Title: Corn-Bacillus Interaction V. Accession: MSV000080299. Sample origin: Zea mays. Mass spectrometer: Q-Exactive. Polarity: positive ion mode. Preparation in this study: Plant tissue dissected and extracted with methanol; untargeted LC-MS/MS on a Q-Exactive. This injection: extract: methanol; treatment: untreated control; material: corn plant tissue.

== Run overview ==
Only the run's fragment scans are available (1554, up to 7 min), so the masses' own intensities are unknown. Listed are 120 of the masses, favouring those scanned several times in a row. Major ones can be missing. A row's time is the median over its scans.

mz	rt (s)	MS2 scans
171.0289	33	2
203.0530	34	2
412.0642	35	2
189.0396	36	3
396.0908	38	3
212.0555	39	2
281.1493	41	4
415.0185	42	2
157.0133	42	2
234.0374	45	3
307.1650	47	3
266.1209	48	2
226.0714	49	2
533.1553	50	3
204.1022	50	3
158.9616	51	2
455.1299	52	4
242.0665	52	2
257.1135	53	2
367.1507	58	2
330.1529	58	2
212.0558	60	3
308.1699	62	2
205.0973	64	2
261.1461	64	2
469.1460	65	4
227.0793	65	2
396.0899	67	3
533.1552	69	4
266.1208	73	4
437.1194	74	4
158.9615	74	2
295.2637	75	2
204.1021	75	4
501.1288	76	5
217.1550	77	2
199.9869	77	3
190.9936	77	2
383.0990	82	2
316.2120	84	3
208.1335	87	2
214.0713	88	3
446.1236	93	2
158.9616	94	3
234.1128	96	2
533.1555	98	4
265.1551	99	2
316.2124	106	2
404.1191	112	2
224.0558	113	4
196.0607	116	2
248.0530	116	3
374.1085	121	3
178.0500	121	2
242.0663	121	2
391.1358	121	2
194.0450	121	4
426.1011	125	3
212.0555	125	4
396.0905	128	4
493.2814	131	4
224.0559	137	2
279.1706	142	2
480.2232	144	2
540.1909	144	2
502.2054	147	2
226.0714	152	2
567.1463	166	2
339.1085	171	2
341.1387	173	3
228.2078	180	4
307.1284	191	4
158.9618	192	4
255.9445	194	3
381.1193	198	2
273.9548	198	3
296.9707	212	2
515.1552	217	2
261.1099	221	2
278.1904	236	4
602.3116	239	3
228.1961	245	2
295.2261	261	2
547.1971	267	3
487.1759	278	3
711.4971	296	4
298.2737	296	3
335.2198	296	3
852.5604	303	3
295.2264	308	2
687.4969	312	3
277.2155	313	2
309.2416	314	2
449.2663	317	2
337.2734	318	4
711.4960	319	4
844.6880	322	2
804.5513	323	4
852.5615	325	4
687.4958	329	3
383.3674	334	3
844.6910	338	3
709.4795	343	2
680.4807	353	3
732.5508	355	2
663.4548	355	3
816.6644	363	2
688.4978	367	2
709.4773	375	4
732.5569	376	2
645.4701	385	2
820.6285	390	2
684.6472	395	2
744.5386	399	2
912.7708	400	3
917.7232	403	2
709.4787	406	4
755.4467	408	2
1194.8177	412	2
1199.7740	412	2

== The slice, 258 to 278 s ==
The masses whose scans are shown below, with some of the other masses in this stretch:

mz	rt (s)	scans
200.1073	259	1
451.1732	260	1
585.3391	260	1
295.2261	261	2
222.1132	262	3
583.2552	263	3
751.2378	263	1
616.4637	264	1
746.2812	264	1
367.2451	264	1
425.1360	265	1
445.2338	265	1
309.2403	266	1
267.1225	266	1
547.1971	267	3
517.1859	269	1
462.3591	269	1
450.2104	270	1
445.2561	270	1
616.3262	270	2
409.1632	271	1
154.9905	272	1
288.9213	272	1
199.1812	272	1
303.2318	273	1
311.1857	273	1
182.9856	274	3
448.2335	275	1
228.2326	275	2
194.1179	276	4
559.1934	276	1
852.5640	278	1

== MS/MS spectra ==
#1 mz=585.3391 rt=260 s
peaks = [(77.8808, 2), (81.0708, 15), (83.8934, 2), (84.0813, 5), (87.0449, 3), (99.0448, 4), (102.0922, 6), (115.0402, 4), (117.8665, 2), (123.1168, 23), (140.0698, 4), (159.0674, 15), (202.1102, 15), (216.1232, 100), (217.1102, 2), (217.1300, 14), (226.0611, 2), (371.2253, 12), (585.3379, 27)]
Best ion formula, uncertain: C29H49N2O10+.
Peaks:
  585.3379 = C29H49N2O10+ (precursor)
  216.1232 = C10H18NO4+
  202.1102 = C12H14N2O+•
  159.0674 = C10H9NO+•
  140.0698 = C7H10NO2+
  123.1168 = C9H15+
  102.0922 = C5H12NO+
  99.0448 = C5H7O2+
  84.0813 = C5H10N+
  81.0708 = C6H9+

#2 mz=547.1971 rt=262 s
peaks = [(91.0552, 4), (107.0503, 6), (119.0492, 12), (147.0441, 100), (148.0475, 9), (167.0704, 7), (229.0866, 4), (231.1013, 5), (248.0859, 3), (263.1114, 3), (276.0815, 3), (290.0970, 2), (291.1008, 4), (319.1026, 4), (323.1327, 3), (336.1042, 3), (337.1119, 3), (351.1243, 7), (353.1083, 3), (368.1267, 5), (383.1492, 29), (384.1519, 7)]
Ion C31H31O9+, likely [M+H]+ of C31H30O9; structure open.
Peaks:
  383.1492 = C22H23O6+ loss of C9H8O3
  351.1243 = C21H19O5+ loss of C10H12O4
  291.1008 = C19H15O3+
  231.1013 = C14H15O3+
  229.0866 = C14H13O3+
  167.0704 = C9H11O3+
  147.0441 = C9H7O2+
  119.0492 = C8H7O+

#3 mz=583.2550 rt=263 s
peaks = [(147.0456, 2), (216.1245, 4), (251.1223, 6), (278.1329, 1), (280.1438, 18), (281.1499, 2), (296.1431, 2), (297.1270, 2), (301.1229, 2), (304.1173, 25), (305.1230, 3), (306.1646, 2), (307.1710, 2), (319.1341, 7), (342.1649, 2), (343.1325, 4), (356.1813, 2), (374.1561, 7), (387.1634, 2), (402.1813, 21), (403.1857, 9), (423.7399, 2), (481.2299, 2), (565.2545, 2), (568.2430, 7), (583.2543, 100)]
Best ion formula, uncertain: C30H40NaO10+. This scan alone may not settle the call.
Peaks:
  583.2543 = C30H40NaO10+ (precursor)
  402.1813 = C24H27NaO4+•
  343.1325 = C21H20NaO3+
  319.1341 = C21H19O3+
  307.1710 = C21H23O2+
  304.1173 = C13H20O8+•
  301.1229 = C21H17O2+
  280.1438 = C17H21NaO2+•

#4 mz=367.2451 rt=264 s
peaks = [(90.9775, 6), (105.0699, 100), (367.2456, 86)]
A weak lead: FA 18:1;O3 methyl ester, C19H36O5, [M+Na]+. This ion alone may not settle the call.
Peaks:
  367.2456 = C19H36NaO5+ (precursor)
  105.0699 = C8H9+

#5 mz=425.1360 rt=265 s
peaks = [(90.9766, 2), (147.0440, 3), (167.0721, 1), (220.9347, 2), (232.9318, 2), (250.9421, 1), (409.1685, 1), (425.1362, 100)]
Ion formula C22H26KO6+; adduct and structure open. This ion alone may not settle the call.

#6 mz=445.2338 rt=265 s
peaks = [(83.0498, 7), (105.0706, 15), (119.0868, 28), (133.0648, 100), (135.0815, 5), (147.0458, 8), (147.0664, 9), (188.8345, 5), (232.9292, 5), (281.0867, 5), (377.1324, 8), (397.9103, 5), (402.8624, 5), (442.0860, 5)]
Best ion formula, uncertain: C22H38O7P+. This scan alone may not settle the call.
Peaks:
  135.0815 = C9H11O+
  133.0648 = C9H9O+
  105.0706 = C8H9+
  83.0498 = C5H7O+

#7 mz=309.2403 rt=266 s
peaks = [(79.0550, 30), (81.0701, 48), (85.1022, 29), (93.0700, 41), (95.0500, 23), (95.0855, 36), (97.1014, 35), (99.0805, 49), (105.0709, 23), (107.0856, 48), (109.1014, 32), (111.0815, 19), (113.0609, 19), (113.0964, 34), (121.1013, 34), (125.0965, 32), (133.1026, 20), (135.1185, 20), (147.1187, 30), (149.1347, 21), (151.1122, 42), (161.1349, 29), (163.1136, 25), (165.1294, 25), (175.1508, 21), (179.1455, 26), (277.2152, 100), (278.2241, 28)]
Probably FA 18:3;O methyl ester, C19H32O3, as [M+H]+.
Peaks:
  278.2241 = C18H30O2+•
  277.2152 = C18H29O2+ loss of CH4O
  151.1122 = C10H15O+ loss of C9H18O2
  125.0965 = C8H13O+ loss of C11H20O2
  121.1013 = C9H13+ loss of C10H20O3
  113.0964 = C7H13O+ loss of C12H20O2
  111.0815 = C7H11O+ loss of C12H22O2
  109.1014 = C8H13+
  107.0856 = C8H11+
  105.0709 = C8H9+
  99.0805 = C6H11O+
  97.1014 = C7H13+
  95.0855 = C7H11+
  95.0500 = C6H7O+
  93.0700 = C7H9+
  85.1022 = C6H13+
  81.0701 = C6H9+
  79.0550 = C6H7+

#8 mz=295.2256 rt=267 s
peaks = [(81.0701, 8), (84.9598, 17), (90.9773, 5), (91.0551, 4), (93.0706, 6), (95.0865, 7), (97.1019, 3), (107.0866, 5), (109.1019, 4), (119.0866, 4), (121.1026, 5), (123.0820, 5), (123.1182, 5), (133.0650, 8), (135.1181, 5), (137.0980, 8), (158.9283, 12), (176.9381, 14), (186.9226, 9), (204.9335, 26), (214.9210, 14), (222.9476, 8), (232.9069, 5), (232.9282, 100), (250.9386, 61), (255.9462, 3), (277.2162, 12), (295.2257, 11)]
Best ion formula, uncertain: C18H31O3+. This scan alone may not settle the call. Much of the strong signal is not assigned to this ion.

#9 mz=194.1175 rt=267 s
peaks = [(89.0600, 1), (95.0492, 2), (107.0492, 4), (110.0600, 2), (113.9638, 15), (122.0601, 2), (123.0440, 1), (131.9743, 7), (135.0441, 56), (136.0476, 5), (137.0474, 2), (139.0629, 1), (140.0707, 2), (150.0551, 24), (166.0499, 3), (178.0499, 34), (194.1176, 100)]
Ion C11H16NO2+, likely [M+H]+ of C11H15NO2; structure open.
Peaks:
  194.1176 = C11H16NO2+ (precursor)
  150.0551 = C8H8NO2+ loss of C3H8
  140.0707 = C7H10NO2+ loss of C4H6
  135.0441 = C8H7O2+ loss of C3H9N
  107.0492 = C7H7O+ loss of C4H9NO

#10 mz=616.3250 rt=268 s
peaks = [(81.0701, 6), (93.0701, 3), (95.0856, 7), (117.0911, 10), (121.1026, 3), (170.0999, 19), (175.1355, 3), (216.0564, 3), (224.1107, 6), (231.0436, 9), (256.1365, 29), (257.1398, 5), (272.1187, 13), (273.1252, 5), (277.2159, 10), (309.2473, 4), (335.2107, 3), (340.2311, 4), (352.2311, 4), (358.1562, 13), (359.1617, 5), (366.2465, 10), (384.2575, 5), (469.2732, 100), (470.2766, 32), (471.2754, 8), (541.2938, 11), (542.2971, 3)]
Losses from the precursor: C2H5NO2 to 541.2938. By mass alone: 95.0856 C7H11+, 81.0701 C6H9+. No formula scored well. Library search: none.

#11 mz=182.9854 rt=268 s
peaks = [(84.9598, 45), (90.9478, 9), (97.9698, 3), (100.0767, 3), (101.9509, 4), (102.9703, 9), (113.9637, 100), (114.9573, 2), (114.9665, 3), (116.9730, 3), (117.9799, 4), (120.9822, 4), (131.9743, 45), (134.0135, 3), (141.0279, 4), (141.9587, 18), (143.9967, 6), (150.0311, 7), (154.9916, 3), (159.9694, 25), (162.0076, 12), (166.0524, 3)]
Reads as inorganic or metal-containing ion.

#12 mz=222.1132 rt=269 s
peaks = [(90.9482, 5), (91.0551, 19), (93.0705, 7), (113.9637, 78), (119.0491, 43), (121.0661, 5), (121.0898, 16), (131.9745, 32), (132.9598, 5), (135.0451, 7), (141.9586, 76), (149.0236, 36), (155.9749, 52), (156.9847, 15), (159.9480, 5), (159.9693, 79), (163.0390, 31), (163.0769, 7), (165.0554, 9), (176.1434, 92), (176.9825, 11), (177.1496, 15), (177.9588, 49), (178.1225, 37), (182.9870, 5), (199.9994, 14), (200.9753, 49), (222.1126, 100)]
Ion formula C12H16NO3+; adduct and structure open. This scan alone may not settle the call. Much of the strong signal is not assigned to this ion.

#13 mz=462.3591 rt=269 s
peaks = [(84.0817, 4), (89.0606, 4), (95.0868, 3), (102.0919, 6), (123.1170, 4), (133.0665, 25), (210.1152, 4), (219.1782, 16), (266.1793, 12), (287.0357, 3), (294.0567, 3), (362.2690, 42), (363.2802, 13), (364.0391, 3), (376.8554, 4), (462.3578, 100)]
Ion formula C28H48NO4+; adduct and structure open. This scan alone may not settle the call.

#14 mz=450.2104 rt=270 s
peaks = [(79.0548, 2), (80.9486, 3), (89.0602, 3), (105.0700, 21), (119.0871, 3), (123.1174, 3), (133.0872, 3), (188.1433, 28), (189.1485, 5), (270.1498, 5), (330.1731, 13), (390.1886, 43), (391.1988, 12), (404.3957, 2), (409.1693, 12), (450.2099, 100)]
Losses from the precursor: C2H4O2 to 390.1886. By mass alone: 123.1174 C9H15+, 105.0700 C8H9+, 89.0602 C4H9O2+, 79.0548 C6H7+. No formula scored well. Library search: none.

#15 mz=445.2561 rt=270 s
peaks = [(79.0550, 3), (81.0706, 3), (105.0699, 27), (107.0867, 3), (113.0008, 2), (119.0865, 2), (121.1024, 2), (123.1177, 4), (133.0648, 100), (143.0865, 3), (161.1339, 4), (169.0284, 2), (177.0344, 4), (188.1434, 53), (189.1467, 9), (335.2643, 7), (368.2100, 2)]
Best ion formula, uncertain: C21H42KO7+. This ion alone may not settle the call.
Peaks:
  133.0648 = C9H9O+
  105.0699 = C8H9+

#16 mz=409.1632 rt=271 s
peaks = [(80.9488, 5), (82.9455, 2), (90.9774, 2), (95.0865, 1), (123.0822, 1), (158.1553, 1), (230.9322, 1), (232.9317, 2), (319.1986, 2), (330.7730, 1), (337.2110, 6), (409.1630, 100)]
Best ion formula, uncertain: C22H26NaO6+. This scan alone may not settle the call.

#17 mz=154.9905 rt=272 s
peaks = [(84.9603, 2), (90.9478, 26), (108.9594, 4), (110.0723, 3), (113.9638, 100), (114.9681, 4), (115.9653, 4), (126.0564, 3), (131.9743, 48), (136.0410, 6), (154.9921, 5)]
Reads as inorganic or metal-containing ion.

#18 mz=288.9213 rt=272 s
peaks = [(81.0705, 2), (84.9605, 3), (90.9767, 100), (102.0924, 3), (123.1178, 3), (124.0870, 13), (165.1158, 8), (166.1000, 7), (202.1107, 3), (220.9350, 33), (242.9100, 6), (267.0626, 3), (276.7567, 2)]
Reads as inorganic or metal-containing ion.

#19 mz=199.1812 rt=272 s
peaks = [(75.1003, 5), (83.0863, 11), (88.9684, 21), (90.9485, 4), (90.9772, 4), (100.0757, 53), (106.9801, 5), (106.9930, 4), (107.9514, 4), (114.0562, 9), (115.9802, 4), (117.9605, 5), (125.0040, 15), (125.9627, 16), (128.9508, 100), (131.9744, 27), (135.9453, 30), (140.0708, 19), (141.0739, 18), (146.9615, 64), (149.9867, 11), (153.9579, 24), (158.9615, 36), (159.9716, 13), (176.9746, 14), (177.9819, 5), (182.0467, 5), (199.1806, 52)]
Best ion formula, uncertain: C11H23N2O+. The call may need more than this one scan. Much of the strong signal is not assigned to this ion.

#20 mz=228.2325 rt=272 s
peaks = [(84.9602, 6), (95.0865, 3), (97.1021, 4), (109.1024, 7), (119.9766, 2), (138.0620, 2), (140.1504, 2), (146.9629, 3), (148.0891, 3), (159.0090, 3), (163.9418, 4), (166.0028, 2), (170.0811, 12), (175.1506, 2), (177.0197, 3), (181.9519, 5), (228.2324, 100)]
Best ion formula, uncertain: C14H30NO+. This scan alone may not settle the call.

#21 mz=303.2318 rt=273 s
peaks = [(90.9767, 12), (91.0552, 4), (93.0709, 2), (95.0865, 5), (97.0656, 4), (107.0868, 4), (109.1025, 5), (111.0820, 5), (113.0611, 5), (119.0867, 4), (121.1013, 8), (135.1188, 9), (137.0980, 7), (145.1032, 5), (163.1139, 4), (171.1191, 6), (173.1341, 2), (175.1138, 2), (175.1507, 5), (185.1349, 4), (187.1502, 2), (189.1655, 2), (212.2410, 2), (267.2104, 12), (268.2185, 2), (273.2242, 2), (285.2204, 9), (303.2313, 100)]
Ion formula C20H31O2+; adduct and structure open.

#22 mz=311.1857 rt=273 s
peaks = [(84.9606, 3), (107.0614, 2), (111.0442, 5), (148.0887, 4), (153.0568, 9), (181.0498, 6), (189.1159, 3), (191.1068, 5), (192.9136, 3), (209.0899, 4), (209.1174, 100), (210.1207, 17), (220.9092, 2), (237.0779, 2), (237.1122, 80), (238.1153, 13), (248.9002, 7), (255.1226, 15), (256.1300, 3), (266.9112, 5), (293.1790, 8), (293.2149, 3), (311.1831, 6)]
Ion C17H27O5+, likely [M+H]+ of C17H26O5; structure open.
Peaks:
  311.1831 = C17H27O5+ (precursor)
  255.1226 = C13H19O5+ loss of C4H8
  237.1122 = C13H17O4+ loss of C4H10O
  209.1174 = C12H17O3+ loss of C5H10O2
  191.1068 = C12H15O2+ loss of C5H12O3
  181.0498 = C9H9O4+ loss of C8H18O
  111.0442 = C6H7O2+

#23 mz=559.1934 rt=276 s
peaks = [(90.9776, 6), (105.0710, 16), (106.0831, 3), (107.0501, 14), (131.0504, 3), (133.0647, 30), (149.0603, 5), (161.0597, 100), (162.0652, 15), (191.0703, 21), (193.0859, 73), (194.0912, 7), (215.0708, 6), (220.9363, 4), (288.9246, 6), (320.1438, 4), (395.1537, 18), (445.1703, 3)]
By mass alone: 107.0501 C7H7O+, 105.0710 C8H9+. No formula scored well. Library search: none.

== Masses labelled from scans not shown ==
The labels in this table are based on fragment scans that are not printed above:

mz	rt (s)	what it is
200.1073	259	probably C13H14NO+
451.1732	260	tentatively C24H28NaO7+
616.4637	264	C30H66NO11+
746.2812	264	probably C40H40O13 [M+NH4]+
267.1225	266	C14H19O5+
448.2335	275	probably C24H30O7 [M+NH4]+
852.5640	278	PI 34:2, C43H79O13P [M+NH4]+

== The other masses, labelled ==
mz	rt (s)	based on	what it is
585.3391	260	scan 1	tentatively C29H49N2O10+
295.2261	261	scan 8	tentatively C18H31O3+ (the spectrum may be mixed)
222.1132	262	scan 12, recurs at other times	probably C12H16NO3+ (the spectrum may be mixed) (perhaps background, or a peak's tail)
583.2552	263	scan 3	tentatively C30H40NaO10+
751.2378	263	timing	probably [M+Na]+ of the molecule that gives 746.2812 (C40H40O13)
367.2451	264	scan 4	tentatively FA 18:1;O3 methyl ester, C19H36O5 [M+Na]+
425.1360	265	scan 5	probably C22H26KO6+
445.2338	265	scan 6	tentatively C22H38O7P+
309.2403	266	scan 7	likely FA 18:3;O methyl ester, C19H32O3 [M+H]+
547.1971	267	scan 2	probably C31H30O9 [M+H]+
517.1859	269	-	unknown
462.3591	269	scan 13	probably C28H48NO4+
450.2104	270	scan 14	unknown
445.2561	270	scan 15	tentatively C21H42KO7+
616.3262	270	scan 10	unknown
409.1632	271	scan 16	tentatively C22H26NaO6+
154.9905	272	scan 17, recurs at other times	probably an inorganic or metal-containing ion (perhaps background, or a peak's tail)
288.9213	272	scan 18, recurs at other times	probably an inorganic or metal-containing ion (perhaps background, or a peak's tail)
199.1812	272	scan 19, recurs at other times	tentatively C11H23N2O+ (the spectrum may be mixed) (perhaps background, or a peak's tail)
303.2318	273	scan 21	probably C20H31O2+
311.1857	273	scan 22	probably C17H26O5 [M+H]+
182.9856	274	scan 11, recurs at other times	probably an inorganic or metal-containing ion (perhaps background, or a peak's tail)
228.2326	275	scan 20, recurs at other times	tentatively C14H30NO+ (perhaps background, or a peak's tail)
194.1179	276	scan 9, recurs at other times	probably C11H15NO2 [M+H]+ (perhaps background, or a peak's tail)
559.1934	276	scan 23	unknown

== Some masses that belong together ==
- At 264 s, 2 masses probably come from one molecule, C40H40O13: 746.2812 [M+NH4]+ and 751.2378 [M+Na]+.